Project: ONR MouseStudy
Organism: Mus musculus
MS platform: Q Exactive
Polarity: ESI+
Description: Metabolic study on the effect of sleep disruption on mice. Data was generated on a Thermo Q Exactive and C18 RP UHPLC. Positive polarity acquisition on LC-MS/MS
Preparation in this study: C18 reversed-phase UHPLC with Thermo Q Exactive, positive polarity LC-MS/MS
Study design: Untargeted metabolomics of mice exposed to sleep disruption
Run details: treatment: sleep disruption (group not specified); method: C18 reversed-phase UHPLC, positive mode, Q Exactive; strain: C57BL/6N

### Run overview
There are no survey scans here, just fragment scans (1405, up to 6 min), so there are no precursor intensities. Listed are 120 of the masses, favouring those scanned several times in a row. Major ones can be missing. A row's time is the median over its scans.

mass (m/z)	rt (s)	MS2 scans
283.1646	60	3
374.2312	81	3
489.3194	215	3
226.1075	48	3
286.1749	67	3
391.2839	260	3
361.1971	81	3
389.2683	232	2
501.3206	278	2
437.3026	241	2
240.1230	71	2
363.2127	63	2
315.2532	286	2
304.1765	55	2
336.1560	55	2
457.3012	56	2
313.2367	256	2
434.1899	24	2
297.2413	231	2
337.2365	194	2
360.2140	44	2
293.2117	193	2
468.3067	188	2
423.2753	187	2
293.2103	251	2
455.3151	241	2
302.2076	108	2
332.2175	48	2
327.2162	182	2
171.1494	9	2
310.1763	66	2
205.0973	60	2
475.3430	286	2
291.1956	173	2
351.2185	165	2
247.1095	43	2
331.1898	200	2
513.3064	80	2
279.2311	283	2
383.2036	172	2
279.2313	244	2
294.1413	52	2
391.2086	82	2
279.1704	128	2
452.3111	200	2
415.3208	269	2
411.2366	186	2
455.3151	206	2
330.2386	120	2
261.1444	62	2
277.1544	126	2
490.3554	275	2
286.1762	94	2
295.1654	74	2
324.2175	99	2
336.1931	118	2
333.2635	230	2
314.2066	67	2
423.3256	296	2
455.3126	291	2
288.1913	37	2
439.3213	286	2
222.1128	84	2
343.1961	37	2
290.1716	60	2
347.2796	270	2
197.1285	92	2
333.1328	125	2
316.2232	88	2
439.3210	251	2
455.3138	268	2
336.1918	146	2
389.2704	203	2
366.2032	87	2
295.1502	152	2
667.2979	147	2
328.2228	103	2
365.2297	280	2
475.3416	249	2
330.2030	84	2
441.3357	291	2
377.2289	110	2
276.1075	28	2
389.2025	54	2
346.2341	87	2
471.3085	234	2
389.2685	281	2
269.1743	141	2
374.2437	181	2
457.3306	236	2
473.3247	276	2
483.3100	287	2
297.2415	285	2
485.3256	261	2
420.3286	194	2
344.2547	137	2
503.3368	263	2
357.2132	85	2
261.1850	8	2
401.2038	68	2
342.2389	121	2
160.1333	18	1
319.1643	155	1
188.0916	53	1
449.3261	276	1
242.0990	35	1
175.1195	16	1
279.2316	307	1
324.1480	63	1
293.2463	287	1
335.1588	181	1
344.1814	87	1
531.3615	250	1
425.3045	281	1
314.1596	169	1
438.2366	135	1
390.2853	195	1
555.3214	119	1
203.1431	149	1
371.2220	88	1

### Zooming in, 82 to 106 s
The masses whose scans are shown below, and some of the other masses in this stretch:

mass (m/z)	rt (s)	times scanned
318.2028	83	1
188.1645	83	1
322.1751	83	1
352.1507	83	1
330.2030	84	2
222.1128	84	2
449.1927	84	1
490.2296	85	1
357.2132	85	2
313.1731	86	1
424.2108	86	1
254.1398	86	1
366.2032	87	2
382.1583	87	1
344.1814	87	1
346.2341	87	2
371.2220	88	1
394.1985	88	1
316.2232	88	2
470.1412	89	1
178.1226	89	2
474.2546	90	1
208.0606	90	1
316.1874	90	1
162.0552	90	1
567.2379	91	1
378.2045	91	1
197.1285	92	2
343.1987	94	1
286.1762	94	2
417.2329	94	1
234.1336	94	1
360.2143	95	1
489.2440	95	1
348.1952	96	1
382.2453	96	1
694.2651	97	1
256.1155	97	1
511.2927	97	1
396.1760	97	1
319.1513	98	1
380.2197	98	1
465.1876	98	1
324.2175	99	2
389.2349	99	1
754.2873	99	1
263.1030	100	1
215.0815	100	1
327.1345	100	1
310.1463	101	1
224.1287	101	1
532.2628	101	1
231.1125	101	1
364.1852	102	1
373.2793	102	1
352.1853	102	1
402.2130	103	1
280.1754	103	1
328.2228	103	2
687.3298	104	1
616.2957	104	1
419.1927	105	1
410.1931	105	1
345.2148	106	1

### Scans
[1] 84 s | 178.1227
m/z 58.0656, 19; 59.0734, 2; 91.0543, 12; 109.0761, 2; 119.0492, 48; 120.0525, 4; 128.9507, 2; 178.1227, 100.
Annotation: Composition C11H16NO+; not identified further. Likely class: Benzene and substituted derivatives.
Peak formulas, by exact mass:
58.0656 C3H8N+
91.0543 C7H7+ (loss of C4H9NO)
119.0492 C8H7O+ (loss of C3H9N)
178.1227 C11H16NO+ (precursor)
Structure candidates for C11H16NO [M]+, most likely first:
(3-formylphenyl)methyl-trimethylazanium, C[N+](C)(C)Cc1cccc(C=O)c1: 0.34
(2-formylphenyl)methyl-trimethylazanium, C[N+](C)(C)Cc1ccccc1C=O: 0.27
trimethyl(phenacyl)azanium, C[N+](C)(C)CC(=O)c1ccccc1: 0.16
(4-formylphenyl)methyl-trimethylazanium, C[N+](C)(C)Cc1ccc(C=O)cc1: 0.04
something else: 0.19

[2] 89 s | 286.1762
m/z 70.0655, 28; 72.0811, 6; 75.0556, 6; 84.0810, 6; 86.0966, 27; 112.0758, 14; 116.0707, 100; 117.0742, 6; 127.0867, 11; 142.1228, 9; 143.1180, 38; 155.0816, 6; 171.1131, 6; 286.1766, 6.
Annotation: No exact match. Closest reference: Valylproline, CC(C)C(N)C(=O)N1CCCC1C(=O)O ([M+H]+ 215.1390), shifted by +71.0371 (+C3H5NO). That gives C13H23N3O4 ([M+H]+). Treat the relationship as a lead only.
Peak formulas, by exact mass:
70.0655 C4H8N+
72.0811 C4H10N+
84.0810 C5H10N+
86.0966 C5H12N+
116.0707 C5H10NO2+
127.0867 C6H11N2O+
143.1180 C7H15N2O+
155.0816 C7H11N2O2+
286.1766 C13H24N3O4+ (precursor)

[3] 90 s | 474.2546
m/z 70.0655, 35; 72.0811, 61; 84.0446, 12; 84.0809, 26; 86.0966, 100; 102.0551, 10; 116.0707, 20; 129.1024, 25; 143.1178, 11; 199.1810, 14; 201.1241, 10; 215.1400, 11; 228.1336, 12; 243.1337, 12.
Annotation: Ion formula probably C20H36N5O8+. A better scan would help confirm this.
Peak formulas, by exact mass:
70.0655 C4H8N+
72.0811 C4H10N+
84.0446 C4H6NO+
84.0809 C5H10N+
86.0966 C5H12N+
102.0551 C4H8NO2+
116.0707 C5H10NO2+
129.1024 C6H13N2O+
143.1178 C7H15N2O+
199.1810 C11H23N2O+
201.1241 C9H17N2O3+
215.1400 C10H19N2O3+
228.1336 C10H18N3O3+
243.1337 C11H19N2O4+

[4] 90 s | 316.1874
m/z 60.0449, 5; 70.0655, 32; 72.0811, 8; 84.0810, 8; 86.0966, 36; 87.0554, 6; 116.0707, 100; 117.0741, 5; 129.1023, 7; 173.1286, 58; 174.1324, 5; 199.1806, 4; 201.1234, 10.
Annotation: Likely formula C14H25N3O5 ([M+H]+, ion C14H26N3O5+). Likely class: Carboxylic acids and derivatives.
Peak formulas, by exact mass:
60.0449 C2H6NO+
70.0655 C4H8N+
72.0811 C4H10N+
84.0810 C5H10N+
86.0966 C5H12N+
87.0554 C3H7N2O+
116.0707 C5H10NO2+
129.1023 C6H13N2O+
173.1286 C8H17N2O2+
201.1234 C9H17N2O3+
Structure candidates for C14H25N3O5 [M+H]+, most likely first:
Ser-Ile-Pro, CCC(C)C(NC(=O)C(N)CO)C(=O)N1CCCC1C(=O)O: 0.17
Ser-Leu-Pro, CC(C)CC(NC(=O)C(N)CO)C(=O)N1CCCC1C(=O)O: 0.05
Ile-Ser-Pro, CCC(C)C(N)C(=O)NC(CO)C(=O)N1CCCC1C(=O)O: 0.05
something else: 0.73

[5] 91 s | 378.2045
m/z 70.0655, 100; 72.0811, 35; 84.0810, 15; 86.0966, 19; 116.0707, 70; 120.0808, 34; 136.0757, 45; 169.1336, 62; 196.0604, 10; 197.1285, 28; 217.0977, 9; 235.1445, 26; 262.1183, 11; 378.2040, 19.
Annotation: Tentatively Val-Tyr-Pro, CC(C)C(N)C(=O)NC(Cc1ccc(O)cc1)C(=O)N1CCCC1C(=O)O or a related isomer (C19H27N3O5, [M+H]+).
Peak formulas, by exact mass:
70.0655 C4H8N+
72.0811 C4H10N+
84.0810 C5H10N+
86.0966 C5H12N+
116.0707 C5H10NO2+
120.0808 C8H10N+
136.0757 C8H10NO+
169.1336 C9H17N2O+
196.0604 C9H10NO4+
197.1285 C10H17N2O2+
217.0977 C12H13N2O2+
235.1445 C13H19N2O2+
262.1183 C13H16N3O3+
378.2040 C19H28N3O5+ (precursor)
Structure candidates for C19H27N3O5 [M+H]+, most likely first:
Val-Tyr-Pro, CC(C)C(N)C(=O)NC(Cc1ccc(O)cc1)C(=O)N1CCCC1C(=O)O: 0.25
Tyr-Val-Pro, CC(C)C(NC(=O)C(N)Cc1ccc(O)cc1)C(=O)N1CCCC1C(=O)O: 0.21
something else: 0.54

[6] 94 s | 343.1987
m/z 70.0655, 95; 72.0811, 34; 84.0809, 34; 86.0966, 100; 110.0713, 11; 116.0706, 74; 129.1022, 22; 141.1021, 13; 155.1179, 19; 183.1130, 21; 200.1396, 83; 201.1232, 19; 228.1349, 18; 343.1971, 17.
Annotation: Likely formula C15H26N4O5 ([M+H]+, ion C15H27N4O5+). Likely class: Carboxylic acids and derivatives.
Peak formulas, by exact mass:
70.0655 C4H8N+
72.0811 C4H10N+
84.0809 C5H10N+
86.0966 C5H12N+
110.0713 C5H8N3+
116.0706 C5H10NO2+
129.1022 C6H13N2O+
141.1021 C7H13N2O+
155.1179 C8H15N2O+
183.1130 C9H15N2O2+
200.1396 C9H18N3O2+
201.1232 C9H17N2O3+
228.1349 C10H18N3O3+
343.1971 C15H27N4O5+ (precursor)
Structure candidates for C15H26N4O5 [M+H]+, most likely first:
Asn-Ile-Pro, CCC(C)C(NC(=O)C(N)CC(N)=O)C(=O)N1CCCC1C(=O)O: 0.11
Asn-Leu-Pro, CC(C)CC(NC(=O)C(N)CC(N)=O)C(=O)N1CCCC1C(=O)O: 0.06
something else: 0.83

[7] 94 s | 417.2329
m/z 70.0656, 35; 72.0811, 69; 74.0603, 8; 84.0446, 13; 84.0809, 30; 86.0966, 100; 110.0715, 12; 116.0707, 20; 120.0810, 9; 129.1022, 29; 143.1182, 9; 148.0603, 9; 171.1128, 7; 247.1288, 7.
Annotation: Ion formula probably C18H33N4O7+.
Peak formulas, by exact mass:
70.0656 C4H8N+
72.0811 C4H10N+
74.0603 C3H8NO+
84.0446 C4H6NO+
84.0809 C5H10N+
86.0966 C5H12N+
110.0715 C5H8N3+
116.0707 C5H10NO2+
120.0810 C8H10N+
129.1022 C6H13N2O+
143.1182 C7H15N2O+
148.0603 C5H10NO4+
171.1128 C8H15N2O2+
247.1288 C10H19N2O5+

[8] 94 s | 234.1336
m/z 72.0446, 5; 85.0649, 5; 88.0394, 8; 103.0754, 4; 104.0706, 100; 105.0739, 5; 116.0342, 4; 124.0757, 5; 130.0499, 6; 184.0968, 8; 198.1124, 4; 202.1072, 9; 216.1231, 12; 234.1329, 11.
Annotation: Tentatively Methyl pantothenate, COC(=O)CCNC(=O)C(O)C(C)(C)CO (C10H19NO5, [M+H]+). Likely class: Carboxylic acids and derivatives.
Peak formulas, by exact mass:
72.0446 C3H6NO+
85.0649 C5H9O+
88.0394 C3H6NO2+
103.0754 C5H11O2+
104.0706 C4H10NO2+
124.0757 C7H10NO+
130.0499 C5H8NO3+
184.0968 C9H14NO3+
198.1124 C10H16NO3+ (loss of 2 H2O)
202.1072 C9H16NO4+ (loss of CH4O)
216.1231 C10H18NO4+ (loss of H2O)
234.1329 C10H20NO5+ (precursor)
Structure candidates for C10H19NO5 [M+H]+, most likely first:
Methyl pantothenate, COC(=O)CCNC(=O)C(O)C(C)(C)CO: 0.65
something else: 0.35

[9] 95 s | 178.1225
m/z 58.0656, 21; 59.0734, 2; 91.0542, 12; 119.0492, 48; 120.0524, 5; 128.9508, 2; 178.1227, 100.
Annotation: Composition C11H16NO+; not identified further. Likely class: Benzene and substituted derivatives.
Peak formulas, by exact mass:
58.0656 C3H8N+
91.0542 C7H7+ (loss of C4H9NO)
119.0492 C8H7O+ (loss of C3H9N)
178.1227 C11H16NO+ (precursor)
Structure candidates for C11H16NO [M]+, most likely first:
(3-formylphenyl)methyl-trimethylazanium, C[N+](C)(C)Cc1cccc(C=O)c1: 0.34
(2-formylphenyl)methyl-trimethylazanium, C[N+](C)(C)Cc1ccccc1C=O: 0.27
trimethyl(phenacyl)azanium, C[N+](C)(C)CC(=O)c1ccccc1: 0.16
(4-formylphenyl)methyl-trimethylazanium, C[N+](C)(C)Cc1ccc(C=O)cc1: 0.04
something else: 0.19

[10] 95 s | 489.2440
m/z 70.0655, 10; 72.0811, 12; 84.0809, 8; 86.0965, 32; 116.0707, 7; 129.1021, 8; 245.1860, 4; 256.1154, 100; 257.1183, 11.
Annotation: Appears at about the same time as scan 8, and together they fit one molecule, C10H19NO5, as [M+H]+ there and [2M+Na]+ here. Without that clue: Tentative formulas, best first: C22H37N2O10+ 0.24. By mass alone: 116.0707 C5H10NO2+, 86.0965 C5H12N+, 84.0809 C5H10N+, 72.0811 C4H10N+, 70.0655 C4H8N+.

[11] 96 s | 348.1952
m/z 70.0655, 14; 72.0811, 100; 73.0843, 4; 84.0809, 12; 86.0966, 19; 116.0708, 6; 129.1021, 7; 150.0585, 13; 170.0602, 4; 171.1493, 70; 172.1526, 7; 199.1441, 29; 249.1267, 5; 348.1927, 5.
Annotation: Tentatively Val-Val-Met, CSCCC(NC(=O)C(NC(=O)C(N)C(C)C)C(C)C)C(=O)O or a related isomer (C15H29N3O4S, [M+H]+).
Peak formulas, by exact mass:
70.0655 C4H8N+
72.0811 C4H10N+
84.0809 C5H10N+
86.0966 C5H12N+
116.0708 C5H10NO2+
129.1021 C6H13N2O+
150.0585 C5H12NO2S+
171.1493 C9H19N2O+
199.1441 C10H19N2O2+
249.1267 C10H21N2O3S+ (loss of C5H9NO)
348.1927 C15H30N3O4S+ (precursor)

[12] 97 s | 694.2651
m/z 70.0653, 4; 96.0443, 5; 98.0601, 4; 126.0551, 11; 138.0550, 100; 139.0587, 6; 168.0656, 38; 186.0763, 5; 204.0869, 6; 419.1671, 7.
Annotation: Tentative formulas, best first: C28H44N3O17+ 0.34.

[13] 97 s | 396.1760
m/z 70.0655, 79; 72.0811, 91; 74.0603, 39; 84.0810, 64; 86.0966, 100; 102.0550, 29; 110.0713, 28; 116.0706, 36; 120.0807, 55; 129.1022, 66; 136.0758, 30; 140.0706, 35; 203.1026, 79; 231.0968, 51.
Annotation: Tentatively Thr-Glu-Phe, CC(O)C(N)C(=O)NC(CCC(=O)O)C(=O)NC(Cc1ccccc1)C(=O)O or a related isomer (C18H25N3O7, [M+H]+).
Peak formulas, by exact mass:
70.0655 C4H8N+
72.0811 C4H10N+
74.0603 C3H8NO+
84.0810 C5H10N+
86.0966 C5H12N+
102.0550 C4H8NO2+
110.0713 C5H8N3+
116.0706 C5H10NO2+
120.0807 C8H10N+
129.1022 C6H13N2O+
136.0758 C8H10NO+
140.0706 C7H10NO2+
203.1026 C8H15N2O4+
231.0968 C9H15N2O5+

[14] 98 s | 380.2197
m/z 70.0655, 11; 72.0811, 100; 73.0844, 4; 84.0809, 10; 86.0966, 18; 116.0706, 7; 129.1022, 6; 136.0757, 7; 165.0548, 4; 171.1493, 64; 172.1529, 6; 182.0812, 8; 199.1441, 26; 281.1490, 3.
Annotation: [M+H]+ of C19H29N3O5; probably Val-Val-Tyr, CC(C)C(N)C(=O)NC(C(=O)NC(Cc1ccc(O)cc1)C(=O)O)C(C)C or a near isomer. Likely class: Polypeptides.
Peak formulas, by exact mass:
70.0655 C4H8N+
72.0811 C4H10N+
84.0809 C5H10N+
86.0966 C5H12N+
116.0706 C5H10NO2+
129.1022 C6H13N2O+
136.0757 C8H10NO+
165.0548 C9H9O3+
171.1493 C9H19N2O+
182.0812 C9H12NO3+
199.1441 C10H19N2O2+

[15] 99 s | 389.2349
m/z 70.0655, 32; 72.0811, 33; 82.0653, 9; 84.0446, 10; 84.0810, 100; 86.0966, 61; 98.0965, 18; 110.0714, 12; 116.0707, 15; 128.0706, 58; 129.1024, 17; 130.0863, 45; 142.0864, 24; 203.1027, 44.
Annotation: By mass alone: 116.0707 C5H10NO2+, 98.0965 C6H12N+, 86.0966 C5H12N+, 84.0810 C5H10N+, 84.0446 C4H6NO+, 82.0653 C5H8N+, 72.0811 C4H10N+, 70.0655 C4H8N+.

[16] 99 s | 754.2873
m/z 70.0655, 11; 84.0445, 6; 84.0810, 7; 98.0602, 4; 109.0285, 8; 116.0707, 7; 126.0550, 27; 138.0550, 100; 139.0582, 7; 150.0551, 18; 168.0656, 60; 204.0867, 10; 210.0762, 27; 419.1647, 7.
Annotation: Tentative formulas, best first: C30H48N3O19+ 0.13. By mass alone: 116.0707 C5H10NO2+, 84.0810 C5H10N+, 84.0445 C4H6NO+, 70.0655 C4H8N+.

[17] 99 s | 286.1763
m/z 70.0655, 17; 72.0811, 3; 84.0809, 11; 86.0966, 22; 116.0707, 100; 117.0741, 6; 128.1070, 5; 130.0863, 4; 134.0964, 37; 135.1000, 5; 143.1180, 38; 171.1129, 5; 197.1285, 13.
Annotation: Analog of Valylproline (CC(C)C(N)C(=O)N1CCCC1C(=O)O); mass difference +71.0371, +C3H5NO. That gives C13H23N3O4 ([M+H]+). The formula is firmer than the structure.
Peak formulas, by exact mass:
70.0655 C4H8N+
72.0811 C4H10N+
84.0809 C5H10N+
86.0966 C5H12N+
116.0707 C5H10NO2+
130.0863 C6H12NO2+
143.1180 C7H15N2O+

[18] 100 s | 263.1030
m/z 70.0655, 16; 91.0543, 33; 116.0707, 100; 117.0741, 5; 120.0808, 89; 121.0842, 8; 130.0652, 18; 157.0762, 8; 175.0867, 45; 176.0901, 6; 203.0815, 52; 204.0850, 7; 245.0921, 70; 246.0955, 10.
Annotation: Tentatively O=C(O)CC1NC(=O)C(Cc2ccccc2)NC1=O or a related isomer (C13H14N2O4, [M+H]+). Likely class: Carboxylic acids and derivatives.
Peak formulas, by exact mass:
70.0655 C4H8N+
91.0543 C7H7+
116.0707 C5H10NO2+
120.0808 C8H10N+
130.0652 C9H8N+
157.0762 C10H9N2+
175.0867 C10H11N2O+ (loss of C3H4O3)
203.0815 C11H11N2O2+ (loss of C2H4O2)
245.0921 C13H13N2O3+ (loss of H2O)

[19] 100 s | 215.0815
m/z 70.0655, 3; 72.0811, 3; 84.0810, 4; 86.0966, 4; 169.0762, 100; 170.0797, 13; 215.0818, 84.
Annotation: Likely formula C12H10N2O2 ([M+H]+, ion C12H11N2O2+).
Peak formulas, by exact mass:
169.0762 C11H9N2+ (loss of CH2O2)
215.0818 C12H11N2O2+ (precursor)
Structure candidates for C12H10N2O2 [M+H]+, most likely first:
4,9-dihydro-3H-pyrido[3,4-b]indole-3-carboxylic acid, O=C(O)C1Cc2c([nH]c3ccccc23)C=N1: 0.48
something else: 0.52

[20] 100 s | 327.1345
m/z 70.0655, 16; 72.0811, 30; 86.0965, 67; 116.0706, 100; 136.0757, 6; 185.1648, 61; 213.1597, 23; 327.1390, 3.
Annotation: Ion formula probably C18H19N2O4+. This spectrum alone may not be enough to confirm it.
Peak formulas, by exact mass:
70.0655 C4H8N+
72.0811 C4H10N+
86.0965 C5H12N+
116.0706 C5H10NO2+
136.0757 C8H10NO+
Structure candidates for C18H18N2O4 [M+H]+, most likely first:
O=C1NC(Cc2ccc(O)cc2)C(=O)NC1Cc1ccc(O)cc1: 0.42
something else: 0.58

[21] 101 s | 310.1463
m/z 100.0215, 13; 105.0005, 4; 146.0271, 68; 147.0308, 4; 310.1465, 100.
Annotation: Level 4: C16H23NO3S | [M+H]+.
Peak formulas, by exact mass:
100.0215 C4H6NS+
105.0005 C3H5O2S+
146.0271 C5H8NO2S+
310.1465 C16H24NO3S+ (precursor)

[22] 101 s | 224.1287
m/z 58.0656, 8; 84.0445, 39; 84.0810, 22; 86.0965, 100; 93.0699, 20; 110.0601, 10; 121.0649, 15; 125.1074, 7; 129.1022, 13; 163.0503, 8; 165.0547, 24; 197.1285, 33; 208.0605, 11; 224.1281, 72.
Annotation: Composition C12H18NO3+; not identified further.
Peak formulas, by exact mass:
58.0656 C3H8N+
84.0445 C4H6NO+
84.0810 C5H10N+
86.0965 C5H12N+
93.0699 C7H9+
110.0601 C6H8NO+
121.0649 C8H9O+
165.0547 C9H9O3+ (loss of C3H9N)
224.1281 C12H18NO3+ (precursor)

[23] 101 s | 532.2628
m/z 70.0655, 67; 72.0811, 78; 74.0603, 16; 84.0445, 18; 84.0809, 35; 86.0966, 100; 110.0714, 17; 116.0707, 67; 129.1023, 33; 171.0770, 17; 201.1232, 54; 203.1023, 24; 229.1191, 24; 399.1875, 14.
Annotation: Likely formula C22H37N5O10 ([M+H]+, ion C22H38N5O10+).
Peak formulas, by exact mass:
70.0655 C4H8N+
72.0811 C4H10N+
74.0603 C3H8NO+
84.0445 C4H6NO+
84.0809 C5H10N+
86.0966 C5H12N+
110.0714 C5H8N3+
116.0707 C5H10NO2+
129.1023 C6H13N2O+
171.0770 C7H11N2O3+
201.1232 C9H17N2O3+
203.1023 C8H15N2O4+
229.1191 C10H17N2O4+
399.1875 C17H27N4O7+

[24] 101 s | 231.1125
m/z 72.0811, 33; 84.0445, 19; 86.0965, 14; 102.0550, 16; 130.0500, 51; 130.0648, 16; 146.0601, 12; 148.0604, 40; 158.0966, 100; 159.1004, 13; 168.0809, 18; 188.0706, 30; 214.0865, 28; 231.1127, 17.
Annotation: Likely Tetrahydroharman-3-carboxylic acid, CC1NC(C(=O)O)Cc2c1[nH]c1ccccc21 (C13H14N2O2, [M+H]+). Likely class: Harmala alkaloids.
Peak formulas, by exact mass:
72.0811 C4H10N+
84.0445 C4H6NO+
102.0550 C4H8NO2+
130.0648 C9H8N+ indolylmethyl (quinolinium)
146.0601 C9H8NO+ (loss of C4H7NO)
158.0966 C11H12N+ (loss of C2H3NO2)
168.0809 C12H10N+ (loss of CH5NO2)
188.0706 C11H10NO2+ (loss of C2H5N)
214.0865 C13H12NO2+ (loss of NH3)
231.1127 C13H15N2O2+ (precursor)
Structure candidates for C13H14N2O2 [M+H]+, most likely first:
Tetrahydroharman-3-carboxylic acid, CC1NC(C(=O)O)Cc2c1[nH]c1ccccc21: 0.88
something else: 0.12

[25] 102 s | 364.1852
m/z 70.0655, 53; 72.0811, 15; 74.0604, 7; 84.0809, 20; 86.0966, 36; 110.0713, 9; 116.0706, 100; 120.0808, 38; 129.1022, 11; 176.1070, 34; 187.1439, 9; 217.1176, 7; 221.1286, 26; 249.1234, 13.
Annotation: Tentatively Phe-Thr-Pro, CC(O)C(NC(=O)C(N)Cc1ccccc1)C(=O)N1CCCC1C(=O)O or a related isomer (C18H25N3O5, [M+H]+). Likely class: Carboxylic acids and derivatives.
Peak formulas, by exact mass:
70.0655 C4H8N+
72.0811 C4H10N+
74.0604 C3H8NO+
84.0809 C5H10N+
86.0966 C5H12N+
110.0713 C5H8N3+
116.0706 C5H10NO2+
120.0808 C8H10N+
129.1022 C6H13N2O+
176.1070 C11H14NO+
187.1439 C9H19N2O2+
217.1176 C9H17N2O4+
221.1286 C12H17N2O2+
249.1234 C13H17N2O3+

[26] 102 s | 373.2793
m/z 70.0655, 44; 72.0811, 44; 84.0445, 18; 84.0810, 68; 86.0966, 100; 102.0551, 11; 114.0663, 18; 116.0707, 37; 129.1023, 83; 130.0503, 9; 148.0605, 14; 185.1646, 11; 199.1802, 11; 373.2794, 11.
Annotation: Tentatively Lys-Ile-Leu, CCC(C)C(NC(=O)C(N)CCCCN)C(=O)NC(CC(C)C)C(=O)O or a related isomer (C18H36N4O4, [M+H]+).
Peak formulas, by exact mass:
70.0655 C4H8N+
72.0811 C4H10N+
84.0445 C4H6NO+
84.0810 C5H10N+
86.0966 C5H12N+
102.0551 C4H8NO2+
114.0663 C4H8N3O+
116.0707 C5H10NO2+
129.1023 C6H13N2O+
130.0503 C5H8NO3+
148.0605 C5H10NO4+
185.1646 C10H21N2O+
199.1802 C11H23N2O+
373.2794 C18H37N4O4+ (precursor)

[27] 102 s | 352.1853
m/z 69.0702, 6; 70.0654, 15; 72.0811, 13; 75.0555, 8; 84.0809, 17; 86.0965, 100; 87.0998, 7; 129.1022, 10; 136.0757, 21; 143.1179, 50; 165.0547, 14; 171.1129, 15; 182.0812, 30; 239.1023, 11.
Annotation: Likely formula C17H25N3O5 ([M+H]+, ion C17H26N3O5+).
Peak formulas, by exact mass:
69.0702 C5H9+
70.0654 C4H8N+
72.0811 C4H10N+
75.0555 C2H7N2O+
84.0809 C5H10N+
86.0965 C5H12N+
129.1022 C6H13N2O+
136.0757 C8H10NO+
143.1179 C7H15N2O+
165.0547 C9H9O3+
171.1129 C8H15N2O2+
182.0812 C9H12NO3+
239.1023 C11H15N2O4+
Structure candidates for C17H25N3O5 [M+H]+, most likely first:
Gly-Leu-Tyr, CC(C)CC(NC(=O)CN)C(=O)NC(Cc1ccc(O)cc1)C(=O)O: 0.07
Gly-Ile-Tyr, CCC(C)C(NC(=O)CN)C(=O)NC(Cc1ccc(O)cc1)C(=O)O: 0.06
Ile-Gly-Tyr, CCC(C)C(N)C(=O)NCC(=O)NC(Cc1ccc(O)cc1)C(=O)O: 0.06
Leu-Gly-Tyr, CC(C)CC(N)C(=O)NCC(=O)NC(Cc1ccc(O)cc1)C(=O)O: 0.05
something else: 0.76

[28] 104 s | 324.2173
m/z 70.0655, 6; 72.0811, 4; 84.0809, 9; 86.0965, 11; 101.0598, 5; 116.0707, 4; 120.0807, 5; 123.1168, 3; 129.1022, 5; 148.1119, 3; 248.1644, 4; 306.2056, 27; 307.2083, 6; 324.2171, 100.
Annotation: Composition C18H30NO4+; not identified further.
Peak formulas, by exact mass:
70.0655 C4H8N+
72.0811 C4H10N+
84.0809 C5H10N+
86.0965 C5H12N+
101.0598 C5H9O2+
116.0707 C5H10NO2+
120.0807 C8H10N+
123.1168 C9H15+
148.1119 C10H14N+
248.1644 C15H22NO2+ (loss of C3H8O2)
306.2056 C18H28NO3+ (loss of H2O)
324.2171 C18H30NO4+ (precursor)

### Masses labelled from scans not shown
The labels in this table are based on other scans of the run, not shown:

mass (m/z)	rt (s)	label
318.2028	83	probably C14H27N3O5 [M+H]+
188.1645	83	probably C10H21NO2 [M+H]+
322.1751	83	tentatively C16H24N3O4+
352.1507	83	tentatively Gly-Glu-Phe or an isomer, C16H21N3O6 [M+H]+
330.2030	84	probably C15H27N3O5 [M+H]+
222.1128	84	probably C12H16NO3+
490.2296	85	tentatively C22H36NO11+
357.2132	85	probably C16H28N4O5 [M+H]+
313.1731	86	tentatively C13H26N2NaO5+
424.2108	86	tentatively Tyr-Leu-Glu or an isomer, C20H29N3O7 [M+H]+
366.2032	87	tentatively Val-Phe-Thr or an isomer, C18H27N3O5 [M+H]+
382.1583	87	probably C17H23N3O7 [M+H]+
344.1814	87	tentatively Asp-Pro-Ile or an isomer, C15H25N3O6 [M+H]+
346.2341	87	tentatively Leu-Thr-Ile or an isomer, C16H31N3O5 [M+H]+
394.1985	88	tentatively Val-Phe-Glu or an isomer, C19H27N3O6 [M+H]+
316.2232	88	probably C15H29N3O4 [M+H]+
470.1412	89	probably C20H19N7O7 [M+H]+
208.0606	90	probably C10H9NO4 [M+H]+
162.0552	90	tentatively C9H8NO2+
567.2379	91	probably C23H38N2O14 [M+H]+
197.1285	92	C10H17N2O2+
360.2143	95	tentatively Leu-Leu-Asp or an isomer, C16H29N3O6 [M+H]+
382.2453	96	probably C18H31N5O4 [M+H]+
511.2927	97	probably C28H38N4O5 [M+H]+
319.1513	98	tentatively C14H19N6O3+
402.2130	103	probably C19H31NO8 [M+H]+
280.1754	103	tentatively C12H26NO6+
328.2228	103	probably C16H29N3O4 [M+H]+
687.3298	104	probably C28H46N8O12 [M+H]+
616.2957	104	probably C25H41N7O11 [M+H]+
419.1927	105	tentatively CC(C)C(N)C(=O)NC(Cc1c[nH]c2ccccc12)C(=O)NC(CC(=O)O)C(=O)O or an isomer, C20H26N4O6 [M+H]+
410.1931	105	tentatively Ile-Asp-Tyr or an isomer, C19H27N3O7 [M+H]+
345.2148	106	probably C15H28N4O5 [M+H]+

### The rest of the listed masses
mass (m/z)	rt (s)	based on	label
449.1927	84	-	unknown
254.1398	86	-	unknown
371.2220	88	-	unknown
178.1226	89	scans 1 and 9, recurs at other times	C11H16NO+ (perhaps background, or a peak's tail)
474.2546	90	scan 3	tentatively C20H36N5O8+
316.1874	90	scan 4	probably C14H25N3O5 [M+H]+
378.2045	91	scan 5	tentatively Val-Tyr-Pro or an isomer, C19H27N3O5 [M+H]+
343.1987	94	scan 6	probably C15H26N4O5 [M+H]+
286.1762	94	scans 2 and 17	probably C13H23N3O4 [M+H]+
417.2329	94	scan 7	tentatively C18H33N4O7+
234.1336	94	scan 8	tentatively Methyl pantothenate, C10H19NO5 [M+H]+
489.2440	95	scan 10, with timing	probably [2M+Na]+ of the molecule that gives 234.1336 (tentatively Methyl pantothenate)
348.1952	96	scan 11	tentatively Val-Val-Met or an isomer, C15H29N3O4S [M+H]+
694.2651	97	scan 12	unknown
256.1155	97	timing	probably [M+Na]+ of the molecule that gives 234.1336 (tentatively Methyl pantothenate)
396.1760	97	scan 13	tentatively Thr-Glu-Phe or an isomer, C18H25N3O7 [M+H]+
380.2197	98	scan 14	likely Val-Val-Tyr or an isomer, C19H29N3O5 [M+H]+
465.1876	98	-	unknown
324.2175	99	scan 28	C18H30NO4+
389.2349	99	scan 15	unknown
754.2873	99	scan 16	unknown
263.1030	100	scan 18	tentatively O=C(O)CC1NC(=O)C(Cc2ccccc2)NC1=O or an isomer, C13H14N2O4 [M+H]+
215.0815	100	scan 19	probably C12H10N2O2 [M+H]+
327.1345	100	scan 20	tentatively C18H19N2O4+
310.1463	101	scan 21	probably C16H23NO3S [M+H]+
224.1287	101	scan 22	C12H18NO3+
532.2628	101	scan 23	probably C22H37N5O10 [M+H]+
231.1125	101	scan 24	likely Tetrahydroharman-3-carboxylic acid, C13H14N2O2 [M+H]+
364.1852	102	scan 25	tentatively Phe-Thr-Pro or an isomer, C18H25N3O5 [M+H]+
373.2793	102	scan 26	tentatively Lys-Ile-Leu or an isomer, C18H36N4O4 [M+H]+
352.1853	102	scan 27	probably C17H25N3O5 [M+H]+

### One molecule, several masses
- At 94 s, 3 masses probably come from one molecule, tentatively Methyl pantothenate (C10H19NO5): 234.1336 [M+H]+, 256.1155 [M+Na]+ and 489.2440 [2M+Na]+.